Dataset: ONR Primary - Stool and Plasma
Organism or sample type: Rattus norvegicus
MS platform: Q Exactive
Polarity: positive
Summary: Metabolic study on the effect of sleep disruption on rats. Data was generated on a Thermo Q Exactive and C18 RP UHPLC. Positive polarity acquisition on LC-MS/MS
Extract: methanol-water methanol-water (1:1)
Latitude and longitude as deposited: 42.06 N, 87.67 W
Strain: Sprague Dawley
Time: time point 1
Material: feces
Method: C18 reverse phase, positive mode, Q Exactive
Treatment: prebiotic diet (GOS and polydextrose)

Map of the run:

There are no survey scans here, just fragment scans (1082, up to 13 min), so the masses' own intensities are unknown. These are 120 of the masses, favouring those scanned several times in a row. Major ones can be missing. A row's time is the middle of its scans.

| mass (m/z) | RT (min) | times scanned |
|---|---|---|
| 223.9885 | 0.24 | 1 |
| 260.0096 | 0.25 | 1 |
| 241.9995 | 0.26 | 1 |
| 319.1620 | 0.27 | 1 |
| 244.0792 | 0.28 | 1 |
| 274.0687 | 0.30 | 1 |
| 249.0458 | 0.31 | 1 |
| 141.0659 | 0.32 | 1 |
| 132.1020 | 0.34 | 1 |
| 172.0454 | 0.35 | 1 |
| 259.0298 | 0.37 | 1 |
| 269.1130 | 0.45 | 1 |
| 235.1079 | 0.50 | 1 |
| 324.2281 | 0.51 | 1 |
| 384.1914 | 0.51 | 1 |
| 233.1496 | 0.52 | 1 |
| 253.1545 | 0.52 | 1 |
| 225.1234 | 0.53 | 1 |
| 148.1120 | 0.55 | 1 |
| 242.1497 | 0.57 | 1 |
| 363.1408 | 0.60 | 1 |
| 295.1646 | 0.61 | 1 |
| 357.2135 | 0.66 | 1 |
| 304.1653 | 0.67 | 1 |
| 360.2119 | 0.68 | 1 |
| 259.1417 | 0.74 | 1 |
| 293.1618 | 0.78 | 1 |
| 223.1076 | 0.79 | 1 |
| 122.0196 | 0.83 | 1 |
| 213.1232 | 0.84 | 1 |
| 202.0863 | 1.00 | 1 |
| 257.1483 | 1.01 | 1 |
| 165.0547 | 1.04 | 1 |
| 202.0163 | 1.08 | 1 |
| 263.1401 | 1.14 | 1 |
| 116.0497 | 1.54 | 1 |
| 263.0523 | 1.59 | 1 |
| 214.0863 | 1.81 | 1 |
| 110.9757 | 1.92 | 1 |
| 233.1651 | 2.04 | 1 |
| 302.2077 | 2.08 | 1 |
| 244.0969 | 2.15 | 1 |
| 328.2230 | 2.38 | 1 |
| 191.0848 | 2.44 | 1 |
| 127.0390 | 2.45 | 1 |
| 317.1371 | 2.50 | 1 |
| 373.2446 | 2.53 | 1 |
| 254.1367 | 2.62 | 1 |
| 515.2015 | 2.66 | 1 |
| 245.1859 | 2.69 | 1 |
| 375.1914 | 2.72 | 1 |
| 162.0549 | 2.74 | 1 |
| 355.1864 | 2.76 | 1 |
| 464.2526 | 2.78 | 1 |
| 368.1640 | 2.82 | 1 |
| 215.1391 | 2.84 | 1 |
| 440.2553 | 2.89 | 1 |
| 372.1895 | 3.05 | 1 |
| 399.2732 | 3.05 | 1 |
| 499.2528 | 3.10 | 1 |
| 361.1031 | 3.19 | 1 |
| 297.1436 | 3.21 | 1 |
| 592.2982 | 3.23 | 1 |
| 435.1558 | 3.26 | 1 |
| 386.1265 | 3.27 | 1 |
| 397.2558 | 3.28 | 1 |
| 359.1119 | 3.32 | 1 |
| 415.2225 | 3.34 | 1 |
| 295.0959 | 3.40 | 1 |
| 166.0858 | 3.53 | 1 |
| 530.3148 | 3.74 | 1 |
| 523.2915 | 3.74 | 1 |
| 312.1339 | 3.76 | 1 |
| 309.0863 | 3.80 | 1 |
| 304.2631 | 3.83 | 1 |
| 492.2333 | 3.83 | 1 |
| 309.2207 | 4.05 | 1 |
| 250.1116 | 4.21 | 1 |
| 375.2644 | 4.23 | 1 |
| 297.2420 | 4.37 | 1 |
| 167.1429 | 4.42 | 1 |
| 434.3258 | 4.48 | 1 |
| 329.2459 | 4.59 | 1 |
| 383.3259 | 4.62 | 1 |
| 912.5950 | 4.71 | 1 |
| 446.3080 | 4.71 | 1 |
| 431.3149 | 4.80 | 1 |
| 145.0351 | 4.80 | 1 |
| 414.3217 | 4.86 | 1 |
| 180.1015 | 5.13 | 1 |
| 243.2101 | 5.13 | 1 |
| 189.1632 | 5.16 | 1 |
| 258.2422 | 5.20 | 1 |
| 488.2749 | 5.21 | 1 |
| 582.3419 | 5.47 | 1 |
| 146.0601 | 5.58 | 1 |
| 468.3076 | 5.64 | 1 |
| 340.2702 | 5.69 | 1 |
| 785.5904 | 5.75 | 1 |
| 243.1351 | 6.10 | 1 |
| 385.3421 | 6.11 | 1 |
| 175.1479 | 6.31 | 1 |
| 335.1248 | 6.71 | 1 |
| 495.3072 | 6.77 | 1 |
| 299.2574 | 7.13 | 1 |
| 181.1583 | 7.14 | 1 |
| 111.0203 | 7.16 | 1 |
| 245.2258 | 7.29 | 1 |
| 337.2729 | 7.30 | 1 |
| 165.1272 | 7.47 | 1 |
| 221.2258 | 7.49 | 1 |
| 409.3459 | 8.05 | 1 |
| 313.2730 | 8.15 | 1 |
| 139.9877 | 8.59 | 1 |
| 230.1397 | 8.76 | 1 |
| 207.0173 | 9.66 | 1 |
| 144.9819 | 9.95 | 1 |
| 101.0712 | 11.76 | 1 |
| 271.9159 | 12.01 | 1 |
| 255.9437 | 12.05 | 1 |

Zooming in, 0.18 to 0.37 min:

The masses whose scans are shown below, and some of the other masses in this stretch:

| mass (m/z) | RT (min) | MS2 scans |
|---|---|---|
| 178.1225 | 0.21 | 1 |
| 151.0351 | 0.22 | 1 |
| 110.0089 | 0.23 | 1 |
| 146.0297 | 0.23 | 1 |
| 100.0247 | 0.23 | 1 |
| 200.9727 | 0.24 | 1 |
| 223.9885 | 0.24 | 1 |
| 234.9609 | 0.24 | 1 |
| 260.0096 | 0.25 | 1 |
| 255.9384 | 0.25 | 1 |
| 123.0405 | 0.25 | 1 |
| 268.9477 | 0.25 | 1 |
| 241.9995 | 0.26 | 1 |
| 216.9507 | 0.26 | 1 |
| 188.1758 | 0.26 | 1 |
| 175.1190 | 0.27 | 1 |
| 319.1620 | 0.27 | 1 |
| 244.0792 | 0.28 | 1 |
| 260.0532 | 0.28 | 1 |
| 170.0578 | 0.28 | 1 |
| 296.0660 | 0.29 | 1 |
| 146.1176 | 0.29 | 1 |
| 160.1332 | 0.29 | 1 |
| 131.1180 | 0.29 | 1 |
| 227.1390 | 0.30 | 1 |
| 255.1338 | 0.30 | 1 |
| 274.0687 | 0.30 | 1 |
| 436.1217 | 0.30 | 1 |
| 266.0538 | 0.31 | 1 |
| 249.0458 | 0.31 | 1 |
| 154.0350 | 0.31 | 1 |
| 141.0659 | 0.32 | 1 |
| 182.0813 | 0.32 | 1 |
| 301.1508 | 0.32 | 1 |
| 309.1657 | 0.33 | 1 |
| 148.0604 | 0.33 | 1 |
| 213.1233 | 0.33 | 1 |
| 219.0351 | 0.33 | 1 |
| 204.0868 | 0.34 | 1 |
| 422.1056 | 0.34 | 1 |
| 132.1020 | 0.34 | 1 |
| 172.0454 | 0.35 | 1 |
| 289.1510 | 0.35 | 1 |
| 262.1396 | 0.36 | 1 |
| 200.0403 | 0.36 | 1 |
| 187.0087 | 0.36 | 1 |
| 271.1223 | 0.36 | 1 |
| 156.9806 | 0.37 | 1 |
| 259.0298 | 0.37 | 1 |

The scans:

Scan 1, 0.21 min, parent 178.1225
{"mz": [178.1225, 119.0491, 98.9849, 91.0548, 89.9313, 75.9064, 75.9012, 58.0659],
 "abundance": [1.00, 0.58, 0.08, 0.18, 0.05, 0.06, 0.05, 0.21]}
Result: The ion is C11H16NO+.
Peak formulas, by exact mass:
m/z 178.1225 precursor
m/z 119.0491 C8H7O+ (loss of C3H9N)
m/z 91.0548 C7H7+ (loss of C4H9NO)
m/z 58.0659 C3H8N+
Possible structures for C11H16NO [M]+ (probability):
(3-formylphenyl)methyl-trimethylazanium, C[N+](C)(C)Cc1cccc(C=O)c1 (0.34)
(2-formylphenyl)methyl-trimethylazanium, C[N+](C)(C)Cc1ccccc1C=O (0.27)
trimethyl(phenacyl)azanium, C[N+](C)(C)CC(=O)c1ccccc1 (0.16)
(4-formylphenyl)methyl-trimethylazanium, C[N+](C)(C)Cc1ccc(C=O)cc1 (0.04)
other (0.19)

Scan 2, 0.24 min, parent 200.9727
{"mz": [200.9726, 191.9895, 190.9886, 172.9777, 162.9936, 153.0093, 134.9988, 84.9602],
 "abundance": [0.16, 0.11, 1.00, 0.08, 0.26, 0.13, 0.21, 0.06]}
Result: Likely magnesium adduct ion: MgC8H3NO2S+.

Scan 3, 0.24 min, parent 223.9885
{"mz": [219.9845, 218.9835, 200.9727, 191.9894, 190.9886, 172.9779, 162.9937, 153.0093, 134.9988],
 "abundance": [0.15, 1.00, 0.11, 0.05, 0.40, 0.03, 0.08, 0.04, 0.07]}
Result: Likely metal adduct ion.

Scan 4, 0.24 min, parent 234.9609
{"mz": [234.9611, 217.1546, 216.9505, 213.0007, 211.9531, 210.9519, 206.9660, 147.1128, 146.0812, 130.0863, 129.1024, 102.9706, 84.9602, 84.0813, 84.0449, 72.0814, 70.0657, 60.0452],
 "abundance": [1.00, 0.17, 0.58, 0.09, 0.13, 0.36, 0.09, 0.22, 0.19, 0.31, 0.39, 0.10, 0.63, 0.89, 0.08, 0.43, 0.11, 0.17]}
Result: Likely inorganic or metal-containing ion. A better scan would help confirm this.

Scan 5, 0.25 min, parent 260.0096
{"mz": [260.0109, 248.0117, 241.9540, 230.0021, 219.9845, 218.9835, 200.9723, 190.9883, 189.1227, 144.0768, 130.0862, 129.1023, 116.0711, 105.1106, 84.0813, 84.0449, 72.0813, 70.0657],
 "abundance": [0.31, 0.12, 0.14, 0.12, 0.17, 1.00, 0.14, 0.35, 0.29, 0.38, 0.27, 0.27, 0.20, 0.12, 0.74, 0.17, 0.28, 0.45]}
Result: Likely iron adduct ion: FeC10H13O3Na+.

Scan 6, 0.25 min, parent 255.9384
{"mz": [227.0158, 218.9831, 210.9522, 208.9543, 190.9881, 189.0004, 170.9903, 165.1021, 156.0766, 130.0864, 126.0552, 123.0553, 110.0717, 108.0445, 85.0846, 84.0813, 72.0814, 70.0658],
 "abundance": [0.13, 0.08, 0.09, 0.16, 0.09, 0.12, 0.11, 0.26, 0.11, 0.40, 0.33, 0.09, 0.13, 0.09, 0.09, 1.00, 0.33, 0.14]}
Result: No formula scored well. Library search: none.

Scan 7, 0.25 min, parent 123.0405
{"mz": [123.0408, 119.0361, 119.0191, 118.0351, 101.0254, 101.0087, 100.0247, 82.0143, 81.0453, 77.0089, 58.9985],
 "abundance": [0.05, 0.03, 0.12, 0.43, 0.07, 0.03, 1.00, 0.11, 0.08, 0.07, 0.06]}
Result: Likely magnesium adduct ion: MgC4H7N2O+.

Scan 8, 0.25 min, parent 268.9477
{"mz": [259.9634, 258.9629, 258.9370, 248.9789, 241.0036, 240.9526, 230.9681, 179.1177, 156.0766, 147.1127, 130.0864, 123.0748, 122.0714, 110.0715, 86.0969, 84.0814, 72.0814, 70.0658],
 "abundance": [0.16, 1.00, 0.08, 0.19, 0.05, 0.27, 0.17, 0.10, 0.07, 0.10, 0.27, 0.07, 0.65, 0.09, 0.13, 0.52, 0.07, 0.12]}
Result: Mass differences fit CO to 240.9526. No formula scored well. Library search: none.

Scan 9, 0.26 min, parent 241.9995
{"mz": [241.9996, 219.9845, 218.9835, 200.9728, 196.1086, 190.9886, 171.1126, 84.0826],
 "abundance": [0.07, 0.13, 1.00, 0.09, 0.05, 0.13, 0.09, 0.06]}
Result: Likely inorganic or metal-containing ion. A better scan would help confirm this.

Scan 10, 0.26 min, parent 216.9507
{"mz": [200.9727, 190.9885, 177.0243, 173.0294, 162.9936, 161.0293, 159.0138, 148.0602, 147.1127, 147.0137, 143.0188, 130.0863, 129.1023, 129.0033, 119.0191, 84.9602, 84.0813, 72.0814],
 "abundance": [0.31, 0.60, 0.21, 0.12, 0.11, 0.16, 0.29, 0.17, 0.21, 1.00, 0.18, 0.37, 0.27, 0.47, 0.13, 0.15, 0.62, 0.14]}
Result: Likely inorganic or metal-containing ion. A better scan would help confirm this.

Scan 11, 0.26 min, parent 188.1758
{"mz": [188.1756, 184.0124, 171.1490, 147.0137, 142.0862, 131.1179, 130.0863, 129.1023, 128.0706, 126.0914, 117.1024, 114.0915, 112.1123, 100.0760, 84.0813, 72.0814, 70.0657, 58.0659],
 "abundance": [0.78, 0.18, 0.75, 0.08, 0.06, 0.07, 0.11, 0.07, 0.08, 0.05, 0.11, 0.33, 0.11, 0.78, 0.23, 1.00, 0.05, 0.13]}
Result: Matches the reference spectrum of N1-Acetylspermidine. Formula C9H21N3O, ion [M+H]+, structure CC(=O)NCCCNCCCCN.
Peak formulas, by exact mass:
m/z 188.1756 precursor
m/z 171.1490 C9H19N2O+ (loss of NH3)
m/z 131.1179 C6H15N2O+ (loss of C3H7N)
m/z 129.1023 C6H13N2O+ (loss of C3H9N)
m/z 117.1024 C5H13N2O+ (loss of C4H9N)
m/z 114.0915 C6H12NO+ (loss of C3H10N2)
m/z 112.1123 C7H14N+ (loss of C2H8N2O)
m/z 100.0760 C5H10NO+ (loss of C4H12N2)
m/z 84.0813 C5H10N+
m/z 72.0814 C4H10N+
m/z 70.0657 C4H8N+
m/z 58.0659 C3H8N+

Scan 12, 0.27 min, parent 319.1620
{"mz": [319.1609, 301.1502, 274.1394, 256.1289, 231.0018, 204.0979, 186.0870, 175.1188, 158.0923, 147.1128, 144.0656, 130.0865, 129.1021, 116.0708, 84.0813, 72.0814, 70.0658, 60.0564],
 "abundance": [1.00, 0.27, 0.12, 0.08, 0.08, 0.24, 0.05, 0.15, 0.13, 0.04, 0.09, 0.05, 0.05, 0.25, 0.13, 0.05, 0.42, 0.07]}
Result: Ion C12H23N4O6+, likely [M+H]+ of C12H22N4O6; structure open.
Peak formulas, by exact mass:
m/z 319.1609 precursor
m/z 301.1502 C12H21N4O5+ (loss of H2O)
m/z 274.1394 C11H20N3O5+ (loss of CH3NO)
m/z 256.1289 C11H18N3O4+ (loss of CH5NO2)
m/z 204.0979 C7H14N3O4+
m/z 186.0870 C7H12N3O3+
m/z 175.1188 C6H15N4O2+
m/z 158.0923 C6H12N3O2+
m/z 147.1128 C6H15N2O2+
m/z 144.0656 C6H10NO3+
m/z 130.0865 C6H12NO2+
m/z 129.1021 C6H13N2O+
m/z 116.0708 C5H10NO2+
m/z 84.0813 C5H10N+
m/z 72.0814 C4H10N+
m/z 70.0658 C4H8N+
Possible structures for C12H22N4O6 [M+H]+ (probability):
Imidazolone A, NC(CCCN=C1NC(=O)C(CC(O)C(O)CO)N1)C(=O)O (0.32)
NC1=NC(CC(O)C(O)CO)C(=O)N1CCCC(N)C(=O)O (0.09)
N=C1NC(=O)C(CC(O)C(O)CO)N1CCCC(N)C(=O)O (0.07)
CC1(O)NC(=NCCCC(N)C(=O)O)NC(C)(C(=O)O)C1O (0.04)
other (0.48)

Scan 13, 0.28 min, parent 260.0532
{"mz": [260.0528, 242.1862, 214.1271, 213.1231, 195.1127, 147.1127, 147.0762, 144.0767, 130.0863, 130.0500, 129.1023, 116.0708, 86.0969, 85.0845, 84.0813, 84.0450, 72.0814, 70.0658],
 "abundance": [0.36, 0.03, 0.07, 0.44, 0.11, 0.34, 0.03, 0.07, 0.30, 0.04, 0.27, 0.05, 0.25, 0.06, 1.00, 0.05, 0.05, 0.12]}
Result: Tentative composition C6H15NO8P+. The call may need more than this one scan.
Peak formulas, by exact mass:
m/z 260.0528 precursor
m/z 130.0863 C6H12NO2+
m/z 130.0500 C5H8NO3+
m/z 116.0708 C5H10NO2+
m/z 86.0969 C5H12N+
m/z 84.0813 C5H10N+
m/z 84.0450 C4H6NO+
m/z 72.0814 C4H10N+
m/z 70.0658 C4H8N+
Possible structures for C6H14NO8P [M+H]+ (probability):
glycero-3-phosphoserine, NC(COP(=O)(O)OCC(O)CO)C(=O)O (0.39)
other (0.61)

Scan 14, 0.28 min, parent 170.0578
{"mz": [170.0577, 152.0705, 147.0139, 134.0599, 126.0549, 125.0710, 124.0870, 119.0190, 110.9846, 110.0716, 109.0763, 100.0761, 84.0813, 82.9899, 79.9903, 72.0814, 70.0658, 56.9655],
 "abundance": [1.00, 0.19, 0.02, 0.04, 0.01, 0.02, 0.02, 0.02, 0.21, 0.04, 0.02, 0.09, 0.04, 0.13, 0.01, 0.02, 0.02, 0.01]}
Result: Tentative composition C6H13KNO2+. This ion alone may not settle the call.
Peak formulas, by exact mass:
m/z 170.0577 precursor
m/z 110.9846 C3H4KO2+ (loss of C3H9N)
m/z 100.0761 C5H10NO+ (loss of CH3KO)
m/z 84.0813 C5H10N+ (loss of CH3KO2)
m/z 82.9899 C2H4KO+ (loss of C4H9NO)
m/z 79.9903 C2H3KN+ (loss of C4H10O2)
m/z 72.0814 C4H10N+ (loss of C2H3KO2)
m/z 70.0658 C4H8N+ (loss of C2H5KO2)

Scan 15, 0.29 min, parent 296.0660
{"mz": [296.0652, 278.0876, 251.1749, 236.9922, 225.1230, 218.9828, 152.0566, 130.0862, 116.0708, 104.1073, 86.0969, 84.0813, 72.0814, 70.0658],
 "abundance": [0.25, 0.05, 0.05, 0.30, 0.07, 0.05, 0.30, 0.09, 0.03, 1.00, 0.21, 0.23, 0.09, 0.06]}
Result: [M+K]+ of C8H20NO6P, probably Glycero-3-phosphocholine, C[N+](C)(C)CCOP(=O)([O-])OCC(O)CO. Class: Glycerophospholipids.
Peak formulas, by exact mass:
m/z 296.0652 precursor
m/z 236.9922 C5H11KO6P+ (loss of C3H9N)
m/z 218.9828 C5H9KO5P+
m/z 130.0862 C6H12NO2+
m/z 104.1073 C5H14NO+ choline
m/z 86.0969 C5H12N+
m/z 84.0813 C5H10N+
m/z 72.0814 C4H10N+
m/z 70.0658 C4H8N+
Possible structures for C8H20NO6P [M+K]+ (probability):
Glycero-3-phosphocholine, C[N+](C)(C)CCOP(=O)([O-])OCC(O)CO (0.89)
other (0.11)

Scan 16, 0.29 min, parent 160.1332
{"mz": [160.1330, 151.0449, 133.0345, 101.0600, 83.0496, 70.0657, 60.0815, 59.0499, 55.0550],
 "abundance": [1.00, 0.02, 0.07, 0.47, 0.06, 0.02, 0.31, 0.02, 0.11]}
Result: The ion is C8H18NO2+.
Peak formulas, by exact mass:
m/z 160.1330 precursor
m/z 101.0600 C5H9O2+ (loss of C3H9N)
m/z 83.0496 C5H7O+
m/z 60.0815 C3H10N+
m/z 59.0499 C3H7O+
m/z 55.0550 C4H7+

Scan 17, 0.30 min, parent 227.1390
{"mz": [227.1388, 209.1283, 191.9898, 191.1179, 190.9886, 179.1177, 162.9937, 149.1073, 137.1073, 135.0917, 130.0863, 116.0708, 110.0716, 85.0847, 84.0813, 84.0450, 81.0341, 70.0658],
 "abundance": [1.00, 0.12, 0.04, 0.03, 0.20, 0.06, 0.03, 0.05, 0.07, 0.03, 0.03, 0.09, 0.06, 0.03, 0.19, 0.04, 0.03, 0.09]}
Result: Ion C11H19N2O3+, likely [M+H]+ of C11H18N2O3; structure open. A better scan would help confirm this.
Peak formulas, by exact mass:
m/z 227.1388 precursor
m/z 209.1283 C11H17N2O2+ (loss of H2O)
m/z 191.1179 C11H15N2O+ (loss of 2 H2O)
m/z 179.1177 C10H15N2O+ (loss of CH4O2)
m/z 149.1073 C9H13N2+ (loss of C2H6O3)
m/z 137.1073 C8H13N2+ (loss of C3H6O3)
m/z 135.0917 C8H11N2+ (loss of C3H8O3)
m/z 130.0863 C6H12NO2+ (loss of C5H7NO)
m/z 116.0708 C5H10NO2+
m/z 84.0813 C5H10N+
m/z 84.0450 C4H6NO+
m/z 81.0341 C5H5O+
m/z 70.0658 C4H8N+

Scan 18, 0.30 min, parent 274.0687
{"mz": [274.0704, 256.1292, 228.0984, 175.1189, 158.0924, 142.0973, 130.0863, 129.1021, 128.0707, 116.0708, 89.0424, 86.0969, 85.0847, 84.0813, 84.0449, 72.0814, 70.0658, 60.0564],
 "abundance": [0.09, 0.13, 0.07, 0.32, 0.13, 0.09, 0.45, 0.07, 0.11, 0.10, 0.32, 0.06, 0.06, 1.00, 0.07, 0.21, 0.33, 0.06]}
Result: Tentative composition C9H17KNO6+. This ion alone may not settle the call.
Peak formulas, by exact mass:
m/z 274.0704 precursor
m/z 130.0863 C6H12NO2+
m/z 128.0707 C6H10NO2+
m/z 116.0708 C5H10NO2+
m/z 86.0969 C5H12N+
m/z 84.0813 C5H10N+
m/z 84.0449 C4H6NO+
m/z 72.0814 C4H10N+
m/z 70.0658 C4H8N+

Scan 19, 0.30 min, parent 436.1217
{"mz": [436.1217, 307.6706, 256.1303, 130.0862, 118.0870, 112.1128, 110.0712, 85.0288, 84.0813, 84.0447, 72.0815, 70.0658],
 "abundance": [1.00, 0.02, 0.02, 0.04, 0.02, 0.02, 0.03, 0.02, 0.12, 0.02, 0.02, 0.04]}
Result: Low-mass fragments fit 130.0862 C6H12NO2+, 118.0870 C5H12NO2+, 112.1128 C7H14N+, 110.0712 C5H8N3+, 85.0288 C4H5O2+, 84.0813 C5H10N+, 84.0447 C4H6NO+, 72.0815 C4H10N+, 70.0658 C4H8N+. Often a marker: 110.0712 (histidine immonium), 84.0813 (lysine or pipecolate immonium), 84.0447 (glutamate or glutamine fragment); isomers are possible. Tentative formulas, best first: C14H23N5O9P+ 0.31. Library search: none.

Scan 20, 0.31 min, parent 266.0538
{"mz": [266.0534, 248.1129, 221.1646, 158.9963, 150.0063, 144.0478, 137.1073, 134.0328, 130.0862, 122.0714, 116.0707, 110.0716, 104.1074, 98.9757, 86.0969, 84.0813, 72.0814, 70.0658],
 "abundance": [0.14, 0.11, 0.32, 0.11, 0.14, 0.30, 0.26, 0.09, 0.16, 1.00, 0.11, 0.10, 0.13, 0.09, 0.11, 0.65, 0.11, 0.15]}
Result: [M+K]+ of C9H13N3O4; best candidate, uncertain: Deoxycytidine, N=c1ccn(C2CC(O)C(CO)O2)c(O)n1.
Peak formulas, by exact mass:
m/z 266.0534 precursor
m/z 158.9963 C6H4KN2O+
m/z 150.0063 C4H5KN3O+
m/z 137.1073 C8H13N2+
m/z 130.0862 C6H12NO2+
m/z 122.0714 C6H8N3+
m/z 116.0707 C5H10NO2+
m/z 110.0716 C5H8N3+
m/z 86.0969 C5H12N+
m/z 84.0813 C5H10N+
m/z 72.0814 C4H10N+
m/z 70.0658 C4H8N+
Possible structures for C9H13N3O4 [M+K]+ (probability):
Deoxycytidine, N=c1ccn(C2CC(O)C(CO)O2)c(O)n1 (0.58)
other (0.42)

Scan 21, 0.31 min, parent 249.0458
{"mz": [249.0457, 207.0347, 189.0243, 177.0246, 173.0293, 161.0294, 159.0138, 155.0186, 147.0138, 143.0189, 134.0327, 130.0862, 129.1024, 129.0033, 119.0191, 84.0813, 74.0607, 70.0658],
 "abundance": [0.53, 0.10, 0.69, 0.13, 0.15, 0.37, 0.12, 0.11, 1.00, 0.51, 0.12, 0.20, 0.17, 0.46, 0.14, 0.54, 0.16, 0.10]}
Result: Mass differences fit C2H4O2 to 189.0243. No formula scored well. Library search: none.

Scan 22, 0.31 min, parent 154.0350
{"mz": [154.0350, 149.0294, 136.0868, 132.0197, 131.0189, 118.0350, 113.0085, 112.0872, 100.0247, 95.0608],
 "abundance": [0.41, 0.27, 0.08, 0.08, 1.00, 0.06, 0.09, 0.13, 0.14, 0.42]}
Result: No formula scored well. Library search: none.

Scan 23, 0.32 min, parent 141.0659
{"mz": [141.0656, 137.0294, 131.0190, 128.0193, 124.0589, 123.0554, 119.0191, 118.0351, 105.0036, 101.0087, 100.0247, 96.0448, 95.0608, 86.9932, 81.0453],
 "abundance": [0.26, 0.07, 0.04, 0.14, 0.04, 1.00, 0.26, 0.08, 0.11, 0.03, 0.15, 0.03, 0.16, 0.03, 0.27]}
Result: Ion C6H9N2O2+, likely [M+H]+ of C6H8N2O2; structure open. A better scan would help confirm this.
Peak formulas, by exact mass:
m/z 141.0656 precursor
m/z 123.0554 C6H7N2O+ (loss of H2O)
m/z 95.0608 C5H7N2+ (loss of CH2O2)
m/z 81.0453 C4H5N2+ (loss of C2H4O2)
Possible structures for C6H8N2O2 [M+H]+ (probability):
imidazole propionate, O=C(O)CCc1c[nH]cn1 (0.44)
2-(1,2-dihydropyrazin-2-yl)acetic acid, O=C(O)CC1C=NC=CN1 (0.05)
other (0.51)

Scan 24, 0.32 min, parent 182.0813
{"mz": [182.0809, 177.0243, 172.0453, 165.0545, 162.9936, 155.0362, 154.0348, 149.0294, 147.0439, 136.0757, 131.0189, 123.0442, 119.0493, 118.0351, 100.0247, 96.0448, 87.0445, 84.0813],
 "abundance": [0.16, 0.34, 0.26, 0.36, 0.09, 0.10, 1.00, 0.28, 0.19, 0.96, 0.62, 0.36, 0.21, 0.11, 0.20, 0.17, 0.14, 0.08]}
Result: [M+H]+ of C9H11NO3, probably Tyrosine, NC(Cc1ccc(O)cc1)C(=O)O. Some main peaks are unassigned, so the spectrum may be mixed.

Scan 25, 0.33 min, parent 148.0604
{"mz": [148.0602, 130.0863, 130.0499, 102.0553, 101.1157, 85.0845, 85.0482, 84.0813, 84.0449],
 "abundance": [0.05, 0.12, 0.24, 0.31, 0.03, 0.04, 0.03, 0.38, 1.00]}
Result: Formula C5H9NO4, ion [M+H]+. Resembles glutamic acid (NC(CCC(=O)O)C(=O)O) but not peak for peak; possibly an isomer.
Peak formulas, by exact mass:
m/z 148.0602 precursor
m/z 130.0499 C5H8NO3+ (loss of H2O)
m/z 102.0553 C4H8NO2+ (loss of CH2O2)
m/z 84.0449 C4H6NO+ (loss of CH2O2 + H2O)

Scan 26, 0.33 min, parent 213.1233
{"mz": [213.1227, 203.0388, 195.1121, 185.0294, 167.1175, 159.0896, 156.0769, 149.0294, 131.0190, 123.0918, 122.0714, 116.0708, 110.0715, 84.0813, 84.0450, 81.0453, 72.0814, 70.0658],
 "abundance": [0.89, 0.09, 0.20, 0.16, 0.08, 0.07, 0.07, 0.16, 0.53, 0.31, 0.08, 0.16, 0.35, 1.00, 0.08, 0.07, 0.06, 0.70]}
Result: Tentatively Pro-Pro, O=C(O)C1CCCN1C(=O)C1CCCN1 or a related isomer (C10H16N2O3, [M+H]+). Class: Carboxylic acids and derivatives.
Peak formulas, by exact mass:
m/z 213.1227 precursor
m/z 167.1175 C9H15N2O+ (loss of CH2O2)
m/z 123.0918 C7H11N2+ (loss of C3H6O3)
m/z 116.0708 C5H10NO2+ (loss of C5H7NO)
m/z 84.0813 C5H10N+
m/z 84.0450 C4H6NO+
m/z 81.0453 C4H5N2+
m/z 72.0814 C4H10N+
m/z 70.0658 C4H8N+

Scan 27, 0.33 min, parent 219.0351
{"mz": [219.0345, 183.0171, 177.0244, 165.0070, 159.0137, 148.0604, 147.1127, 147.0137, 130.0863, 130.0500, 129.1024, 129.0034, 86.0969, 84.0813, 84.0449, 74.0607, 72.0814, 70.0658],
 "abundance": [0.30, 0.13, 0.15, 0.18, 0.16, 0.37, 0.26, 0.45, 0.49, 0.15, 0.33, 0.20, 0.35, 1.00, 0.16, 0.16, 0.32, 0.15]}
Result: Mass differences fit C2H2O to 177.0244, C2H4O2 to 159.0137. No formula scored well. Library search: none.

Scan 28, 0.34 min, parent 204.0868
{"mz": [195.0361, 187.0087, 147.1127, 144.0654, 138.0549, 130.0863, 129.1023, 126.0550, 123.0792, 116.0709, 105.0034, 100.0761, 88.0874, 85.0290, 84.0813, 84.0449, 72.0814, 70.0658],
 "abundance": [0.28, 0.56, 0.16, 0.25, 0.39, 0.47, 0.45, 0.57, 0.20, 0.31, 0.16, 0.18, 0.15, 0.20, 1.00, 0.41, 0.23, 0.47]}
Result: Ion C8H14NO5+, likely [M+H]+ of C8H13NO5; structure open.
Peak formulas, by exact mass:
m/z 144.0654 C6H10NO3+ (loss of C2H4O2)
m/z 138.0549 C7H8NO2+
m/z 130.0863 C6H12NO2+ (loss of C2H2O3)
m/z 126.0550 C6H8NO2+ (loss of C2H6O3)
m/z 116.0709 C5H10NO2+ (loss of C3H4O3)
m/z 100.0761 C5H10NO+
m/z 85.0290 C4H5O2+
m/z 84.0813 C5H10N+
m/z 84.0449 C4H6NO+
m/z 72.0814 C4H10N+
m/z 70.0658 C4H8N+
Possible structures for C8H13NO5 [M+H]+ (probability):
N2-Acetyl-aminoadipate, CC(=O)NC(CCCC(=O)O)C(=O)O (0.10)
other (0.90)

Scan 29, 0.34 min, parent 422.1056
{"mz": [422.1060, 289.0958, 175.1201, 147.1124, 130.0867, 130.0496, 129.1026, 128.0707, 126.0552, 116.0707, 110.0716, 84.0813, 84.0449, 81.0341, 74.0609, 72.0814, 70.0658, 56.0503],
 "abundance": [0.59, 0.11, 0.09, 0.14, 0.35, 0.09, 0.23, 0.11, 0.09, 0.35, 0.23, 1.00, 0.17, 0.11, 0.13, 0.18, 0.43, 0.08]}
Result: Low-mass fragments fit 130.0867 C6H12NO2+, 130.0496 C5H8NO3+, 129.1026 C6H13N2O+, 128.0707 C6H10NO2+, 126.0552 C6H8NO2+, 116.0707 C5H10NO2+, 110.0716 C5H8N3+, 84.0813 C5H10N+, 84.0449 C4H6NO+, 81.0341 C5H5O+, 72.0814 C4H10N+, 70.0658 C4H8N+. Often a marker: 110.0716 (histidine immonium), 84.0813 (lysine or pipecolate immonium), 84.0449 (glutamate or glutamine fragment); isomers are possible. No formula scored well. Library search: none.

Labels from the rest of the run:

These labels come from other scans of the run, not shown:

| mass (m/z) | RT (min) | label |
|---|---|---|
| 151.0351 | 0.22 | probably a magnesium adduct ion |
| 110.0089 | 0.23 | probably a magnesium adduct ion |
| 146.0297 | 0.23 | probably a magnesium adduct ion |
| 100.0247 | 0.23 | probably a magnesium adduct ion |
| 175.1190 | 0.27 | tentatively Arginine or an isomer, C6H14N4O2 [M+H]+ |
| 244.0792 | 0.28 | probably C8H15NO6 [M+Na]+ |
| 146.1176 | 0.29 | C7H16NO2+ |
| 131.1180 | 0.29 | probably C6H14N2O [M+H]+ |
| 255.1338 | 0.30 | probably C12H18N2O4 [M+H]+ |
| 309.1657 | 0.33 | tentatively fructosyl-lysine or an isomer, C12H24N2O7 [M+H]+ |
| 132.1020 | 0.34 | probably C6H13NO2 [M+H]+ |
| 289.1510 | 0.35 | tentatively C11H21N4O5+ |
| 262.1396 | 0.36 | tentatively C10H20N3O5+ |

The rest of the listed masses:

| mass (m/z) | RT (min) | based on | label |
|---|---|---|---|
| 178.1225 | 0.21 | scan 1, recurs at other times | C11H16NO+ (perhaps background, or a peak's tail) |
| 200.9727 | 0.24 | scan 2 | probably a magnesium adduct ion |
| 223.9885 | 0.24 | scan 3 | probably a metal adduct ion |
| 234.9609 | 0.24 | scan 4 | probably an inorganic or metal-containing ion |
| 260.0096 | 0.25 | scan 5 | probably an iron adduct ion |
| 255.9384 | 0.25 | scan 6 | unknown |
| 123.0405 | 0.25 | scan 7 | probably a magnesium adduct ion |
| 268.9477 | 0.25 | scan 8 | unknown |
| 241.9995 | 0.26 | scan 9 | probably an inorganic or metal-containing ion |
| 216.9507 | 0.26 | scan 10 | probably an inorganic or metal-containing ion |
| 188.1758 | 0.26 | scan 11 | putatively N1-Acetylspermidine, C9H21N3O [M+H]+ |
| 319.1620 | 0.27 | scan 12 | probably C12H22N4O6 [M+H]+ |
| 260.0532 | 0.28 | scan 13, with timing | tentatively C6H15NO8P+, though it may just be [M+K]+ of the molecule that gives 244.0792 (C8H15NO6) |
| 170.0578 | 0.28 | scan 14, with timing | probably [M+K]+ of the molecule that gives 132.1020 (C6H13NO2) |
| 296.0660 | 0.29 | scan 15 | likely Glycero-3-phosphocholine, C8H20NO6P [M+K]+ |
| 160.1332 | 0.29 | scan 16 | C8H18NO2+ |
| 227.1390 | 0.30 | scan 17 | probably C11H18N2O3 [M+H]+ |
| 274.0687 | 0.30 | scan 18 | tentatively C9H17KNO6+ |
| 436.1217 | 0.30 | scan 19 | unknown |
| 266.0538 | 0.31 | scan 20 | tentatively Deoxycytidine, C9H13N3O4 [M+K]+ |
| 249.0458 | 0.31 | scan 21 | unknown |
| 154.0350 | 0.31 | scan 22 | unknown |
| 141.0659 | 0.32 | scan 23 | probably C6H8N2O2 [M+H]+ |
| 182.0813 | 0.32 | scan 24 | likely Tyrosine, C9H11NO3 [M+H]+ (the spectrum may be mixed) |
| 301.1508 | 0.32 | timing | probably [M+H-H2O]+ of the molecule that gives 319.1620 (C12H22N4O6) |
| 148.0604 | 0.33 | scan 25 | tentatively glutamic acid or an isomer, C5H9NO4 [M+H]+ |
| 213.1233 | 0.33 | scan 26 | tentatively Pro-Pro or an isomer, C10H16N2O3 [M+H]+ |
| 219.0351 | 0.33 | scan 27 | unknown |
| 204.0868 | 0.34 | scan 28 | probably C8H13NO5 [M+H]+ |
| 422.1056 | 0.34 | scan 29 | unknown |
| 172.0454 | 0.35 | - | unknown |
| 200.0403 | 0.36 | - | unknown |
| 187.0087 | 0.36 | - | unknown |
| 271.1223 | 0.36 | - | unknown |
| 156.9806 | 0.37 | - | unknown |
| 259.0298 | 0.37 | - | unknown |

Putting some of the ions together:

- At 0.27 min, 2 masses probably come from one molecule, C12H22N4O6: 319.1620 [M+H]+ and 301.1508 [M+H-H2O]+.
- At 0.34 min, 2 masses probably come from one molecule, C6H13NO2: 132.1020 [M+H]+ and 170.0578 [M+K]+.